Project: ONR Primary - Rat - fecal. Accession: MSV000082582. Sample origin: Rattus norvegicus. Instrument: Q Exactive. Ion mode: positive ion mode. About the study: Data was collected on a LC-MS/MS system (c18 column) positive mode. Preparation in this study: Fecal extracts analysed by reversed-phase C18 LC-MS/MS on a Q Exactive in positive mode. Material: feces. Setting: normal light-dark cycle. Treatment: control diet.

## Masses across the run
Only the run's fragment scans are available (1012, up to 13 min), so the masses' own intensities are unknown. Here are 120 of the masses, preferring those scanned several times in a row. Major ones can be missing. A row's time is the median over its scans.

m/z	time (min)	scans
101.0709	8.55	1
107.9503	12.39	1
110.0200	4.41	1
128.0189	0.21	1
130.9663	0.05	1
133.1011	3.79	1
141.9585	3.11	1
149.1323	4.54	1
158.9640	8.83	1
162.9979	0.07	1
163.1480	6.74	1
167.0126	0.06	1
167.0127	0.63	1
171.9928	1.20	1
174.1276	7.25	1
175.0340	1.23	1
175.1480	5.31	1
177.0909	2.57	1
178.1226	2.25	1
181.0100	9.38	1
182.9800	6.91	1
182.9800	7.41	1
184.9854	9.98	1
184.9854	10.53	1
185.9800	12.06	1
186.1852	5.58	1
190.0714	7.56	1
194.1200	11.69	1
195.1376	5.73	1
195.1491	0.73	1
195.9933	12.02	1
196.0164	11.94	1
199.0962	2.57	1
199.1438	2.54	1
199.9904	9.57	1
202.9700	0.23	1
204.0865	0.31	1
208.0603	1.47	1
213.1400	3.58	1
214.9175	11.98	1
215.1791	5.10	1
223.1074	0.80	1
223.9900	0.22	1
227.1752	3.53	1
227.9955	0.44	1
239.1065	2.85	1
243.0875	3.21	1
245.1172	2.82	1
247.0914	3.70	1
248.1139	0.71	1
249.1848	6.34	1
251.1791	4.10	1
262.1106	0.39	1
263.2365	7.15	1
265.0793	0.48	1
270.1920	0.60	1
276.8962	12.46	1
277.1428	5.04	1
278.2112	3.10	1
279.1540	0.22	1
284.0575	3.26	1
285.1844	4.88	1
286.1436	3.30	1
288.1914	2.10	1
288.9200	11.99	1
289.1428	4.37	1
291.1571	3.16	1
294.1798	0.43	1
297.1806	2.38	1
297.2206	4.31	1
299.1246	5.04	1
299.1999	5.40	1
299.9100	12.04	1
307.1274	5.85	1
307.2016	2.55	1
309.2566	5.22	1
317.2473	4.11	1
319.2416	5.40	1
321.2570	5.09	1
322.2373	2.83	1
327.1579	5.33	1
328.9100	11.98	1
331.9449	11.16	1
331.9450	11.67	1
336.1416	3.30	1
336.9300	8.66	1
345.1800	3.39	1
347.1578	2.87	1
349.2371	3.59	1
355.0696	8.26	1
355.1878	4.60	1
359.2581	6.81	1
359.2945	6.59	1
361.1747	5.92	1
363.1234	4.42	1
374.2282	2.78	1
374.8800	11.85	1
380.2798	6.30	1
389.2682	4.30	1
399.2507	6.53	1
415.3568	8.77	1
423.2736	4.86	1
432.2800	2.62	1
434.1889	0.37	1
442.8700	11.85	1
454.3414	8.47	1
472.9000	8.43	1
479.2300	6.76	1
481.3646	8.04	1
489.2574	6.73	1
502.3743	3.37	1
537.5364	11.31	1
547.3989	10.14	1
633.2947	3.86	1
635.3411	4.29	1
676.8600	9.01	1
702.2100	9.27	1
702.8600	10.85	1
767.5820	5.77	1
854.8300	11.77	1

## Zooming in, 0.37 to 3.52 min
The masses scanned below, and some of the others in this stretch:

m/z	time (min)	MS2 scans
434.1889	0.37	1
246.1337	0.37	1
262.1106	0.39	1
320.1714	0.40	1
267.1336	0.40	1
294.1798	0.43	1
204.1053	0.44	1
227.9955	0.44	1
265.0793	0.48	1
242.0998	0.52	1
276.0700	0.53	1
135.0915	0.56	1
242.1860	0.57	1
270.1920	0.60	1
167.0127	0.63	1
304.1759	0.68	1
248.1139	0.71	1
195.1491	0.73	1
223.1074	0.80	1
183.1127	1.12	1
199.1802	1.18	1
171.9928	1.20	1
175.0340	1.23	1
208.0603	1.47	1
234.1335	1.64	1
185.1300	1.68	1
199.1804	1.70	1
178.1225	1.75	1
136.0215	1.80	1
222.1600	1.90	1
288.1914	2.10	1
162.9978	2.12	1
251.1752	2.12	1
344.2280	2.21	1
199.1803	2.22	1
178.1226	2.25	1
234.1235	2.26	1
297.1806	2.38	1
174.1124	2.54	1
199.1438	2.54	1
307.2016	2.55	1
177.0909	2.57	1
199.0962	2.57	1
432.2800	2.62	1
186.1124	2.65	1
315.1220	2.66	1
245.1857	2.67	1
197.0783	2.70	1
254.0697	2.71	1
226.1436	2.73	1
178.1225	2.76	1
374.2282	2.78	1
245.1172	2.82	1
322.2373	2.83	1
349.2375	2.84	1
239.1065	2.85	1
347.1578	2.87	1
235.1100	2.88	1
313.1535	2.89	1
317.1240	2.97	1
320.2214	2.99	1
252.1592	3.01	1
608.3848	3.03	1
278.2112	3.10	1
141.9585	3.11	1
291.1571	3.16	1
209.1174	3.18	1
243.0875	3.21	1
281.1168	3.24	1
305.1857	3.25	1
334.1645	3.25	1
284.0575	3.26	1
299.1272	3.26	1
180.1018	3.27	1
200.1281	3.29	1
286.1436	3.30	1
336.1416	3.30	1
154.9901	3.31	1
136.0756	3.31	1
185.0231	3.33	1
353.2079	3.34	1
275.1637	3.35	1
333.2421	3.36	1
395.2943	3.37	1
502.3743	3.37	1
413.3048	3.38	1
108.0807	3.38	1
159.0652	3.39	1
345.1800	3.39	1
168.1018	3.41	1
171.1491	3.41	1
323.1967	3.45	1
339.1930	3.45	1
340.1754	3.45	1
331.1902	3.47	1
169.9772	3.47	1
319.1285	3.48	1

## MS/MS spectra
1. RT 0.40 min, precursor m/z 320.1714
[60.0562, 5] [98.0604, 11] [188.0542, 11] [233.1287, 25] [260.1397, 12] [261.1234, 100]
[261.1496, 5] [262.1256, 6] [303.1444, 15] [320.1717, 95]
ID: Tentatively N=C(N)NCCCC1NC(=O)C(Cc2ccc(O)cc2)NC1=O or a related isomer (C15H21N5O3, [M+H]+).
Peaks: m/z 98.0604 C5H8NO+; m/z 233.1287 C13H17N2O2+ loss of C2H5N3O; m/z 260.1397 C14H18N3O2+ loss of CH4N2O; m/z 261.1234 C14H17N2O3+ loss of CH5N3; m/z 303.1444 C15H19N4O3+ loss of NH3; m/z 320.1717 precursor

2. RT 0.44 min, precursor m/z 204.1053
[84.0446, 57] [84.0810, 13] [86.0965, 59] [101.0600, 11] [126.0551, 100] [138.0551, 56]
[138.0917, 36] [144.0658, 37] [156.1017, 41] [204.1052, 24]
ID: Ion formula probably C9H18NO2S+. The call may need more than this one scan.
Structure candidates for C9H17NO2S [M+H]+, most likely first: 2-pentyl-1,3-thiazolidine-4-carboxylic acid, CCCCCC1NC(C(=O)O)CS1, p=15%; 2-pentan-2-yl-1,3-thiazolidine-4-carboxylic acid, CCCC(C)C1NC(C(=O)O)CS1, p=7%; CCC(C)CC1NC(C(=O)O)CS1 (in silico), p=3%; CC(C)CCC1NC(C(=O)O)CS1 (in silico), p=3%; something else, p=72%
Peaks: m/z 84.0446 C4H6NO+ loss of C5H12OS; m/z 84.0810 C5H10N+ loss of C4H8O2S; m/z 86.0965 C5H12N+ loss of C4H6O2S; m/z 101.0600 C5H9O2+ loss of C4H9NS; m/z 126.0551 C6H8NO2+; m/z 138.0917 C8H12NO+; m/z 156.1017 C8H14NO2+ loss of CH4S; m/z 204.1052 precursor

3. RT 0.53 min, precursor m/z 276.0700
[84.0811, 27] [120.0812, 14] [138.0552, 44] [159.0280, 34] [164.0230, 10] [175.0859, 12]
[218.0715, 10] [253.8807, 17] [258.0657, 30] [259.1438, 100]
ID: By mass alone: 138.0552 C7H8NO2+, 120.0812 C8H10N+, 84.0811 C5H10N+.

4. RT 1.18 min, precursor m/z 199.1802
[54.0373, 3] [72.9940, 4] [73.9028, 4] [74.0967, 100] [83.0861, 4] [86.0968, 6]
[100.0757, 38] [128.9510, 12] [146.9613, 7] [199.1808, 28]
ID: Ion C11H23N2O+, likely [M+H]+ of C11H22N2O; structure open.
Structure candidates for C11H22N2O [M+H]+, most likely first: 3-cyclohexyl-1,1-diethylurea, CCN(CC)C(=O)NC1CCCCC1, p=18%; something else, p=82%
Peaks: m/z 74.0967 C4H12N+ loss of C7H11NO; m/z 83.0861 C6H11+ loss of C5H12N2O; m/z 86.0968 C5H12N+ loss of C6H11NO; m/z 100.0757 C5H10NO+ loss of C6H13N; m/z 199.1808 precursor

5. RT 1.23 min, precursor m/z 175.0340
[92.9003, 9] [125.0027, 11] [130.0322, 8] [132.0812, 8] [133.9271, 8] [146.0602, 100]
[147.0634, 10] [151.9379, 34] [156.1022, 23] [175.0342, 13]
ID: Not annotated.

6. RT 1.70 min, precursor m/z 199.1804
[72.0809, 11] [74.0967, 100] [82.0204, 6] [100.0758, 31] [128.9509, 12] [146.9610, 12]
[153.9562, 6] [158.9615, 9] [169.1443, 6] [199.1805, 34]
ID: Ion C11H23N2O+, likely [M+H]+ of C11H22N2O; structure open. Likely class: Organic carbonic acids and derivatives.
Structure candidates for C11H22N2O [M+H]+, most likely first: 3-cyclohexyl-1,1-diethylurea, CCN(CC)C(=O)NC1CCCCC1, p=18%; something else, p=82%
Peaks: m/z 72.0809 C4H10N+ loss of C7H13NO; m/z 74.0967 C4H12N+ loss of C7H11NO; m/z 100.0758 C5H10NO+ loss of C6H13N; m/z 199.1805 precursor

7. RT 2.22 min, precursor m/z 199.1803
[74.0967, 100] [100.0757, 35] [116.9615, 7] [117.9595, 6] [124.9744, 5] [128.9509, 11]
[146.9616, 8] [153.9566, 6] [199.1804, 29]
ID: Ion C11H23N2O+, likely [M+H]+ of C11H22N2O; structure open.
Structure candidates for C11H22N2O [M+H]+, most likely first: 3-cyclohexyl-1,1-diethylurea, CCN(CC)C(=O)NC1CCCCC1, p=18%; something else, p=82%
Peaks: m/z 74.0967 C4H12N+ loss of C7H11NO; m/z 100.0757 C5H10NO+ loss of C6H13N; m/z 199.1804 precursor

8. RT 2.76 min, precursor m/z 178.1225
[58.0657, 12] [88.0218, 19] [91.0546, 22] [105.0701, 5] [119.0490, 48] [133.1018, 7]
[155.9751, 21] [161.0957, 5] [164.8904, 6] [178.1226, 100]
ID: The ion is C11H16NO+.
Structure candidates for C11H16NO [M]+, most likely first: trimethyl(phenacyl)azanium, C[N+](C)(C)CC(=O)c1ccccc1, p=23%; (3-formylphenyl)methyl-trimethylazanium, C[N+](C)(C)Cc1cccc(C=O)c1, p=18%; (2-formylphenyl)methyl-trimethylazanium, C[N+](C)(C)Cc1ccccc1C=O, p=17%; (4-formylphenyl)methyl-trimethylazanium, C[N+](C)(C)Cc1ccc(C=O)cc1, p=4%; something else, p=38%
Peaks: m/z 58.0657 C3H8N+ loss of C8H8O; m/z 91.0546 C7H7+ loss of C4H9NO; m/z 105.0701 C8H9+ loss of C3H7NO; m/z 119.0490 C8H7O+ loss of C3H9N; m/z 133.1018 C10H13+ loss of CH3NO; m/z 161.0957 C11H13O+ loss of NH3; m/z 178.1226 precursor

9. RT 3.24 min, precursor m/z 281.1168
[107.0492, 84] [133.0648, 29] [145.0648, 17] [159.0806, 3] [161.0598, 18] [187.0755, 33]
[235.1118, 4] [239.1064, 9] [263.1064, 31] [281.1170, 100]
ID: The ion is C18H17O3+.
Peaks: m/z 107.0492 C7H7O+ loss of C11H10O2; m/z 133.0648 C9H9O+ loss of C9H8O2; m/z 145.0648 C10H9O+ loss of C8H8O2; m/z 161.0598 C10H9O2+ loss of C8H8O; m/z 187.0755 C12H11O2+ loss of C6H6O; m/z 235.1118 C17H15O+ loss of CH2O2; m/z 239.1064 C16H15O2+ loss of C2H2O; m/z 263.1064 C18H15O2+ loss of H2O; m/z 281.1170 precursor

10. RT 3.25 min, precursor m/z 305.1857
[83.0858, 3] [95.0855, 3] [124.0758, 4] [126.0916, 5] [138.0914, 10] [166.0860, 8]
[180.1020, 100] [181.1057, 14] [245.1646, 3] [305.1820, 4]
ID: The ion is C17H25N2O3+.
Peaks: m/z 124.0758 C7H10NO+ loss of C10H15NO2; m/z 126.0916 C7H12NO+ loss of C10H13NO2; m/z 138.0914 C8H12NO+ loss of C9H13NO2; m/z 166.0860 C9H12NO2+ loss of C8H13NO; m/z 180.1020 C10H14NO2+ loss of C7H11NO

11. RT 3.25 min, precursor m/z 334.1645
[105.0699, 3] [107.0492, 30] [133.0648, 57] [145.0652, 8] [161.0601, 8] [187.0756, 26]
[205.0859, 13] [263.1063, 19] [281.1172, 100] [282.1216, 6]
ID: Ion C18H24NO5+, likely [M+NH4]+ of C18H20O5; structure open.
Peaks: m/z 107.0492 C7H7O+; m/z 133.0648 C9H9O+; m/z 145.0652 C10H9O+ loss of C8H15NO4; m/z 161.0601 C10H9O2+ loss of C8H15NO3; m/z 187.0756 C12H11O2+ loss of C6H13NO3; m/z 205.0859 C12H13O3+ loss of C6H11NO2; m/z 263.1063 C18H15O2+; m/z 281.1172 C18H17O3+ loss of 2 H2O + NH3

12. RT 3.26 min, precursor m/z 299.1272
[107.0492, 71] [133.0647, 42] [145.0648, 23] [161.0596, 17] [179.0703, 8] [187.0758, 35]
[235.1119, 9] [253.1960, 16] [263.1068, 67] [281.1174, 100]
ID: Comes out with scan 11, and together they fit one molecule, C18H20O5, as [M+NH4]+ there and [M+H-H2O]+ here. Without that clue: [M+H]+, C18H18O4, O=C1OCC(Cc2cccc(O)c2)C1Cc1cccc(O)c1, Enterolactone [level 2]. Belongs to Furanoid lignans.
Peaks: m/z 107.0492 C7H7O+ from *Cc1cccc(O)c1; m/z 133.0647 C9H9O+ loss of C9H10O3; m/z 145.0648 C10H9O+ loss of C8H10O3; m/z 161.0596 C10H9O2+ loss of C8H10O2; m/z 179.0703 C10H11O3+ loss of C8H8O; m/z 187.0758 C12H11O2+ loss of C6H8O2; m/z 235.1119 C17H15O+ loss of CH2O2 + H2O; m/z 263.1068 C18H15O2+ loss of 2 H2O; m/z 281.1174 C18H17O3+ loss of H2O

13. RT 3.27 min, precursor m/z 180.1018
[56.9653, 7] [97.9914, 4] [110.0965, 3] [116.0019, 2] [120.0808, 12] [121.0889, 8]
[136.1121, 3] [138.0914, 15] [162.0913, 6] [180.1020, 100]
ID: The ion is C10H14NO2+.
Peaks: m/z 110.0965 C7H12N+ loss of C3H2O2; m/z 120.0808 C8H10N+ loss of C2H4O2; m/z 121.0889 C8H11N+•; m/z 136.1121 C9H14N+ loss of CO2; m/z 138.0914 C8H12NO+ loss of C2H2O; m/z 162.0913 C10H12NO+ loss of H2O; m/z 180.1020 precursor

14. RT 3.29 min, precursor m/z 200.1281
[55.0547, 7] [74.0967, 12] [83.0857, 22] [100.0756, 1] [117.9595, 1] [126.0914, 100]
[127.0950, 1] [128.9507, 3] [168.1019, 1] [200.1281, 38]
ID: The ion is C10H18NO3+.
Peaks: m/z 55.0547 C4H7+ loss of C6H11NO3; m/z 74.0967 C4H12N+ loss of C6H6O3; m/z 83.0857 C6H11+ loss of C4H7NO3; m/z 126.0914 C7H12NO+ loss of C3H6O2; m/z 200.1281 precursor

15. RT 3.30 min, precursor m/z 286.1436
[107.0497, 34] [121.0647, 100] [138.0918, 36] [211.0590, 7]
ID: Likely 3-(4-hydroxyphenyl)-N-[2-(4-hydroxyphenyl)ethyl]propanamide, O=C(CCc1ccc(O)cc1)NCCc1ccc(O)cc1 (C17H19NO3, [M+H]+). Likely class: Phenols.
Structure candidates for C17H19NO3 [M+H]+, most likely first: 3-(4-hydroxyphenyl)-N-[2-(4-hydroxyphenyl)ethyl]propanamide, O=C(CCc1ccc(O)cc1)NCCc1ccc(O)cc1, p=72%; something else, p=28%
Peaks: m/z 107.0497 C7H7O+ hydroxybenzyl; m/z 121.0647 C8H9O+ from *CCc1ccc(O)cc1; m/z 138.0918 C8H12NO+ from *NCCc1ccc(O)cc1

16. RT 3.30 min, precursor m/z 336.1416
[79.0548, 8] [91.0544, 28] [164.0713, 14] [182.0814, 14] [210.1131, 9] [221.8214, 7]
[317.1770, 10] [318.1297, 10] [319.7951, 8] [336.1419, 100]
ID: Ion C15H23NNaO6+, likely [M+Na]+ of C15H23NO6; structure open. This scan alone may not settle the call.
Peaks: m/z 79.0548 C6H7+; m/z 91.0544 C7H7+; m/z 164.0713 C9H10NO2+ loss of C6H13NaO4; m/z 182.0814 C9H12NO3+ loss of C6H11NaO3; m/z 210.1131 C11H16NO3+ loss of C4H7NaO3; m/z 336.1419 precursor

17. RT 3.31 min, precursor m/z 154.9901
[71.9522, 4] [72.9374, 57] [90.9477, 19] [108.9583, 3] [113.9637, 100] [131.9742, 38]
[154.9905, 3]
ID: Reads as inorganic or metal-containing ion.

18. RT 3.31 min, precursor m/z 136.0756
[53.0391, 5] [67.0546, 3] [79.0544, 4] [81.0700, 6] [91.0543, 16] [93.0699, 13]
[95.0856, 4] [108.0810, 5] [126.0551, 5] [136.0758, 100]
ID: The ion is C8H10NO+.
Peaks: m/z 53.0391 C4H5+ loss of C4H5NO; m/z 67.0546 C5H7+ loss of C3H3NO; m/z 79.0544 C6H7+ loss of C2H3NO; m/z 81.0700 C6H9+ loss of C2HNO; m/z 91.0543 C7H7+ loss of CH3NO; m/z 93.0699 C7H9+ loss of HNCO; m/z 108.0810 C7H10N+ loss of CO; m/z 136.0758 precursor

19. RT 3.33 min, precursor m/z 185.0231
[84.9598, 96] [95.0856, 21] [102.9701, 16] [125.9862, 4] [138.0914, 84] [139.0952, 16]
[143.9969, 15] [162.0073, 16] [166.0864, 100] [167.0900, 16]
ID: No confident match or formula.

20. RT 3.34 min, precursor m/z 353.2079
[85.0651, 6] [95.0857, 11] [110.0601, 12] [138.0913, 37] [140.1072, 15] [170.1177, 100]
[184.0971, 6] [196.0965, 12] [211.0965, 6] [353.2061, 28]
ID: Tentative formulas, best first: C18H29N2O5+ 0.67. The first would be C18H28N2O5 as [M+H]+. Under C18H29N2O5+: fragments: 211.0965 C11H15O4+, 196.0965 C10H14NO3+, 184.0971 C9H14NO3+, 170.1177 C9H16NO2+, 140.1072 C8H14NO+, 138.0913 C8H12NO+, 110.0601 C6H8NO+, 95.0857 C7H11+, 85.0651 C5H9O+.

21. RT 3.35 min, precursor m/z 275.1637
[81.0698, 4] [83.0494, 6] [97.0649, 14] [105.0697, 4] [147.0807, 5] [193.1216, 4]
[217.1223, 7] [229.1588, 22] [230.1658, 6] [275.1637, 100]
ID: The ion is C17H23O3+.
Peaks: m/z 81.0698 C6H9+ loss of C11H14O3; m/z 83.0494 C5H7O+ loss of C12H16O2; m/z 97.0649 C6H9O+ loss of C11H14O2; m/z 105.0697 C8H9+ loss of C9H14O3; m/z 147.0807 C10H11O+ loss of C7H12O2; m/z 193.1216 C12H17O2+ loss of C5H6O; m/z 217.1223 C14H17O2+ loss of C3H6O; m/z 229.1588 C16H21O+ loss of CH2O2; m/z 230.1658 C16H22O+•; m/z 275.1637 precursor

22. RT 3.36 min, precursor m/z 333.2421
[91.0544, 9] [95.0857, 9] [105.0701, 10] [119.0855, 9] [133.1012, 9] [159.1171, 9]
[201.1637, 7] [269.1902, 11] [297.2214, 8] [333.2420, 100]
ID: Ion C21H33O3+, likely [M+H]+ of C21H32O3; structure open.
Structure candidates for C21H32O3 [M+H]+, most likely first: 17alpha-hydroxypregnenolone, CC(=O)C1(O)CCC2C3CC=C4CC(O)CCC4(C)C3CCC21C, p=32%; 5beta-dihydrodeoxycorticosterone, CC12CCC(=O)CC1CCC1C2CCC2(C)C(C(=O)CO)CCC12, p=20%; oxymetholone, CC12CC(=CO)C(=O)CC1CCC1C2CCC2(C)C1CCC2(C)O, p=13%; something else, p=35%
Peaks: m/z 91.0544 C7H7+; m/z 95.0857 C7H11+; m/z 105.0701 C8H9+; m/z 119.0855 C9H11+; m/z 133.1012 C10H13+; m/z 159.1171 C12H15+ loss of C9H18O3; m/z 201.1637 C15H21+ loss of C6H12O3; m/z 269.1902 C19H25O+; m/z 297.2214 C21H29O+ loss of 2 H2O; m/z 333.2420 precursor

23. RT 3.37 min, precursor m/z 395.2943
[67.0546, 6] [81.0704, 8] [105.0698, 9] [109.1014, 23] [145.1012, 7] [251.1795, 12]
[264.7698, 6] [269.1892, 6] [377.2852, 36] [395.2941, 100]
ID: The ion is C27H39O2+. Likely class: Steroids and steroid derivatives.
Peaks: m/z 67.0546 C5H7+; m/z 81.0704 C6H9+; m/z 105.0698 C8H9+; m/z 109.1014 C8H13+; m/z 145.1012 C11H13+; m/z 251.1795 C19H23+ loss of C8H16O2; m/z 269.1892 C19H25O+ loss of C8H14O; m/z 377.2852 C27H37O+ loss of H2O; m/z 395.2941 precursor

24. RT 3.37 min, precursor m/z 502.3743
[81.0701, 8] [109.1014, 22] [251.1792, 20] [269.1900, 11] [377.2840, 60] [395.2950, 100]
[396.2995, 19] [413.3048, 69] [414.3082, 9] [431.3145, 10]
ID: Ion C27H52NO7+, likely [M+NH4]+ of C27H48O7; structure open. Some main peaks are unassigned, so the spectrum may be mixed.

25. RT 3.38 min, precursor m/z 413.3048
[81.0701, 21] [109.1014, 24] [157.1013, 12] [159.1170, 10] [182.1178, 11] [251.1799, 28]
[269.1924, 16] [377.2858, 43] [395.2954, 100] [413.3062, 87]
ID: The ion is C27H41O3+. Likely class: Steroids and steroid derivatives.
Peaks: m/z 81.0701 C6H9+; m/z 109.1014 C8H13+; m/z 157.1013 C12H13+; m/z 159.1170 C12H15+; m/z 251.1799 C19H23+ loss of C8H18O3; m/z 377.2858 C27H37O+ loss of 2 H2O; m/z 395.2954 C27H39O2+ loss of H2O; m/z 413.3062 precursor

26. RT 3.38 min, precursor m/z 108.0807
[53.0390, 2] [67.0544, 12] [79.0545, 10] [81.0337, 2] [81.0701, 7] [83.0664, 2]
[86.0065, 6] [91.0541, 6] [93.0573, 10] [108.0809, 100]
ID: The ion is C7H10N+.
Peaks: m/z 53.0390 C4H5+ loss of C3H5N; m/z 67.0544 C5H7+ loss of C2H3N; m/z 79.0545 C6H7+ loss of CH3N; m/z 81.0701 C6H9+ loss of HCN; m/z 91.0541 C7H7+ loss of NH3; m/z 93.0573 C6H7N+•; m/z 108.0809 precursor

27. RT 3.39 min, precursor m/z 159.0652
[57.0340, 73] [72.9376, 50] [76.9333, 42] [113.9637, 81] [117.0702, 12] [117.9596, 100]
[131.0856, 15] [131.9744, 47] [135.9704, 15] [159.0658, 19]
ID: Ion formula probably C7H11O4+. This scan alone may not settle the call. Some main peaks are unassigned, so the spectrum may be mixed.

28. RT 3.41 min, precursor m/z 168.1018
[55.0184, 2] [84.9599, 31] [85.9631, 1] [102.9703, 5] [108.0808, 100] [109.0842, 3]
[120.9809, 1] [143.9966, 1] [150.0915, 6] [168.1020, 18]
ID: Ion C9H14NO2+, likely [M+H]+ of C9H13NO2; structure open.
Peaks: m/z 108.0808 C7H10N+ loss of C2H4O2; m/z 150.0915 C9H12NO+ loss of H2O; m/z 168.1020 precursor

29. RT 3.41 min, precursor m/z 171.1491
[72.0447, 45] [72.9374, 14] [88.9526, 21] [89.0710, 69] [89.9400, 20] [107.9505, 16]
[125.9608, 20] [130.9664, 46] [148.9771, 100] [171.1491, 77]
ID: Ion formula probably C9H19N2O+. Some main peaks are unassigned, so the spectrum may be mixed.

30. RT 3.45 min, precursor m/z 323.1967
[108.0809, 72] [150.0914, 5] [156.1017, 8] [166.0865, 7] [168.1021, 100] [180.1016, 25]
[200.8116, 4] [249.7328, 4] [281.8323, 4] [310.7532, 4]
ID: Ion formula probably C17H27N2O4+.
Peaks: m/z 108.0809 C7H10N+; m/z 150.0914 C9H12NO+ loss of C8H15NO3; m/z 156.1017 C8H14NO2+ loss of C9H13NO2; m/z 166.0865 C9H12NO2+ loss of C8H15NO2; m/z 168.1021 C9H14NO2+ loss of C8H13NO2; m/z 180.1016 C10H14NO2+ loss of C7H13NO2

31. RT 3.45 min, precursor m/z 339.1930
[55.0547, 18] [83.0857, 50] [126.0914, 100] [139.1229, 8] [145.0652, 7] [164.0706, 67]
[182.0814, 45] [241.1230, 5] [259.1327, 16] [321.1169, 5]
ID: Ion formula probably C20H28NaO3+. This ion alone may not settle the call. Some main peaks are unassigned, so the spectrum may be mixed.

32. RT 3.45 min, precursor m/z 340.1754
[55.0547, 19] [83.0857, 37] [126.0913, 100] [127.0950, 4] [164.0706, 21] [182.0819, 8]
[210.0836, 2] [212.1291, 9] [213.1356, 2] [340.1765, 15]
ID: Ion formula probably C17H26NO6+. This scan alone may not settle the call.
Peaks: m/z 55.0547 C4H7+; m/z 83.0857 C6H11+; m/z 126.0913 C7H12NO+; m/z 164.0706 C9H10NO2+ loss of C8H16O4; m/z 182.0819 C9H12NO3+ loss of C8H14O3; m/z 212.1291 C11H18NO3+ loss of C6H8O3; m/z 340.1765 precursor

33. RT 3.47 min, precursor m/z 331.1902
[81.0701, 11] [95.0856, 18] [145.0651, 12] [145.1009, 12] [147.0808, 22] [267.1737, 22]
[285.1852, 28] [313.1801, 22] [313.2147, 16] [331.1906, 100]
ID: The ion is C20H27O4+.
Peaks: m/z 81.0701 C6H9+; m/z 95.0856 C7H11+; m/z 145.0651 C10H9O+ loss of C10H18O3; m/z 145.1009 C11H13+ loss of C9H14O4; m/z 147.0808 C10H11O+ loss of C10H16O3; m/z 267.1737 C19H23O+ loss of CH2O2 + H2O; m/z 285.1852 C19H25O2+ loss of CH2O2; m/z 313.1801 C20H25O3+ loss of H2O; m/z 331.1906 precursor

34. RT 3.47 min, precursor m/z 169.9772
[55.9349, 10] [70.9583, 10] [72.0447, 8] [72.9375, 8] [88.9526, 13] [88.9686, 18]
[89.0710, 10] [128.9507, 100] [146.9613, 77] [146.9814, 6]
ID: Reads as inorganic or metal-containing ion.

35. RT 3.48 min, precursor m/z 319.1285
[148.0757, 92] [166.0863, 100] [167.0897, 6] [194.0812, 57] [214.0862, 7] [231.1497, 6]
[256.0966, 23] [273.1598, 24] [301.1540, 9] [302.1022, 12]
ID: Ion formula probably C16H19N2O5+.
Peaks: m/z 148.0757 C9H10NO+ loss of C7H9NO4; m/z 166.0863 C9H12NO2+ loss of C7H7NO3; m/z 194.0812 C10H12NO3+ loss of C6H7NO2; m/z 214.0862 C13H12NO2+ loss of C3H7NO3; m/z 231.1497 C14H19N2O+ loss of C2O4; m/z 256.0966 C15H14NO3+ loss of CH5NO2; m/z 302.1022 C16H16NO5+ loss of NH3

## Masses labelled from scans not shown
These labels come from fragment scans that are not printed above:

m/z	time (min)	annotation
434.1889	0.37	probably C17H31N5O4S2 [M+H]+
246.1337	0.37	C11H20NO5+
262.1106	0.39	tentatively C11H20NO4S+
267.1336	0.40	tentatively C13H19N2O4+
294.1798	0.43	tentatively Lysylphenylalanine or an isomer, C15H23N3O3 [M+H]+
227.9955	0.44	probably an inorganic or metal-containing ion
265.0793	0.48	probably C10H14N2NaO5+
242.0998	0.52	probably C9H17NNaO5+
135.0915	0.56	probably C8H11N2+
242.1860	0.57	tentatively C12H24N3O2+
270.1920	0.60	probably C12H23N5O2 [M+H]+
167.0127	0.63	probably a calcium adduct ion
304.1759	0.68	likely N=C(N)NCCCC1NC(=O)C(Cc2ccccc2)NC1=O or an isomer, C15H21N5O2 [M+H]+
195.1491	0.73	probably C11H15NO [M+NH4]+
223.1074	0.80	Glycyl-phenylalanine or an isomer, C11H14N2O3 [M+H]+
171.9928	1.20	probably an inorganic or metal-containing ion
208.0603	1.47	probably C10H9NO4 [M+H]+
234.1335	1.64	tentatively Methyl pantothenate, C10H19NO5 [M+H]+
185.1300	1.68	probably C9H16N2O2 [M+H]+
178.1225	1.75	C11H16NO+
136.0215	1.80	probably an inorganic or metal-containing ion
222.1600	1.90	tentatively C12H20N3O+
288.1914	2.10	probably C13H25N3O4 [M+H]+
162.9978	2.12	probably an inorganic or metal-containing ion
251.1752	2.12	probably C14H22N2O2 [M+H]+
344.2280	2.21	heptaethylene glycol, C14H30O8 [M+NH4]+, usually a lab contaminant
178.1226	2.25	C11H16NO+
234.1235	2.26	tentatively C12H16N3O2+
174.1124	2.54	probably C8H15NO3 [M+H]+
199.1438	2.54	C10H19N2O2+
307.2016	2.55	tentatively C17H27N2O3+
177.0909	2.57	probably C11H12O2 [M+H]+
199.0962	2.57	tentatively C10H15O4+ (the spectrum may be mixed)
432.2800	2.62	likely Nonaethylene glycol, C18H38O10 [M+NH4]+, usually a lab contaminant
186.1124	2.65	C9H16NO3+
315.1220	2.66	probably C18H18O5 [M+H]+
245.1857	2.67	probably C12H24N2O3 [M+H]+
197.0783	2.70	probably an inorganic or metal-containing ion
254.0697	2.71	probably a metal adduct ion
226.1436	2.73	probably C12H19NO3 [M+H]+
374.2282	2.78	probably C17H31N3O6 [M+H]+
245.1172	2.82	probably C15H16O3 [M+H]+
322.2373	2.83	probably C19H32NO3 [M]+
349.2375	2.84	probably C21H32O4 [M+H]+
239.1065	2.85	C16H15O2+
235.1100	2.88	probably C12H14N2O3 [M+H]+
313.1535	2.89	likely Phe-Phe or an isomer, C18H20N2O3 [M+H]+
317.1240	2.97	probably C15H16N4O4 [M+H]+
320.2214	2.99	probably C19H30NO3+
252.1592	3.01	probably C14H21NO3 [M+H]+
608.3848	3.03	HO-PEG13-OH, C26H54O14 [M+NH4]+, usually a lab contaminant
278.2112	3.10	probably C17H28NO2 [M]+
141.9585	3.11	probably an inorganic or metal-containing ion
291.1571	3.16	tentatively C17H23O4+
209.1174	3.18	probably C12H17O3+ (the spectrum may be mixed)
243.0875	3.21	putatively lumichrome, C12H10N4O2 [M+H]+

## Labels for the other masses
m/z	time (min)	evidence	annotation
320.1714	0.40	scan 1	tentatively N=C(N)NCCCC1NC(=O)C(Cc2ccc(O)cc2)NC1=O or an isomer, C15H21N5O3 [M+H]+
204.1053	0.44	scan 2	tentatively C9H18NO2S+
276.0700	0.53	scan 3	unlabelled
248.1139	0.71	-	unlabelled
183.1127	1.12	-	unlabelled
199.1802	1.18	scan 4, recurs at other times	probably C11H22N2O [M+H]+ (perhaps background, or a peak's tail)
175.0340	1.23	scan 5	unlabelled
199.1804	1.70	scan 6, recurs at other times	probably C11H22N2O [M+H]+ (perhaps background, or a peak's tail)
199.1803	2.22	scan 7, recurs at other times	probably C11H22N2O [M+H]+ (perhaps background, or a peak's tail)
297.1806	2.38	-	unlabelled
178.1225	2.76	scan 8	C11H16NO+
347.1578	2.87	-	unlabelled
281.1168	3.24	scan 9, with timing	probably [M+H-H2O]+ of the molecule that gives 299.1272 (putatively Enterolactone)
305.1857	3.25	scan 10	C17H25N2O3+
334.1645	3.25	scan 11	probably C18H20O5 [M+NH4]+
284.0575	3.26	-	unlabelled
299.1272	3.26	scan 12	putatively Enterolactone, C18H18O4 [M+H]+
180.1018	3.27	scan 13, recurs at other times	C10H14NO2+ (perhaps background, or a peak's tail)
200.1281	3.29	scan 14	C10H18NO3+
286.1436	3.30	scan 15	likely 3-(4-hydroxyphenyl)-N-[2-(4-hydroxyphenyl)ethyl]propanamide, C17H19NO3 [M+H]+
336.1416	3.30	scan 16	probably C15H23NO6 [M+Na]+
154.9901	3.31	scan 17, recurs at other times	probably an inorganic or metal-containing ion (perhaps background, or a peak's tail)
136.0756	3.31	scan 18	C8H10NO+
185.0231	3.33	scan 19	unlabelled
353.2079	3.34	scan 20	unlabelled
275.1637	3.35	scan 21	C17H23O3+
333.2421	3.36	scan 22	probably C21H32O3 [M+H]+
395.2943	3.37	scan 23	C27H39O2+
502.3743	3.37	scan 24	probably C27H48O7 [M+NH4]+ (the spectrum may be mixed)
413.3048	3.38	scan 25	C27H41O3+
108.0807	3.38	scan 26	C7H10N+
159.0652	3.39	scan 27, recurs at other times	tentatively C7H11O4+ (the spectrum may be mixed) (perhaps background, or a peak's tail)
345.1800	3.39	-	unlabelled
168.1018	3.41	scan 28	probably C9H13NO2 [M+H]+
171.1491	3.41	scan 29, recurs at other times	tentatively C9H19N2O+ (the spectrum may be mixed) (perhaps background, or a peak's tail)
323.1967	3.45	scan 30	tentatively C17H27N2O4+
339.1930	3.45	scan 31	tentatively C20H28NaO3+ (the spectrum may be mixed)
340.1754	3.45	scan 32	tentatively C17H26NO6+
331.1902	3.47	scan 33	C20H27O4+
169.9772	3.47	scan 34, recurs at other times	probably an inorganic or metal-containing ion (perhaps background, or a peak's tail)
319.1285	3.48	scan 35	tentatively C16H19N2O5+

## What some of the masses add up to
- At 3.26 min, 2 masses probably come from one molecule, putatively Enterolactone (C18H18O4): 299.1272 [M+H]+ and 281.1168 [M+H-H2O]+.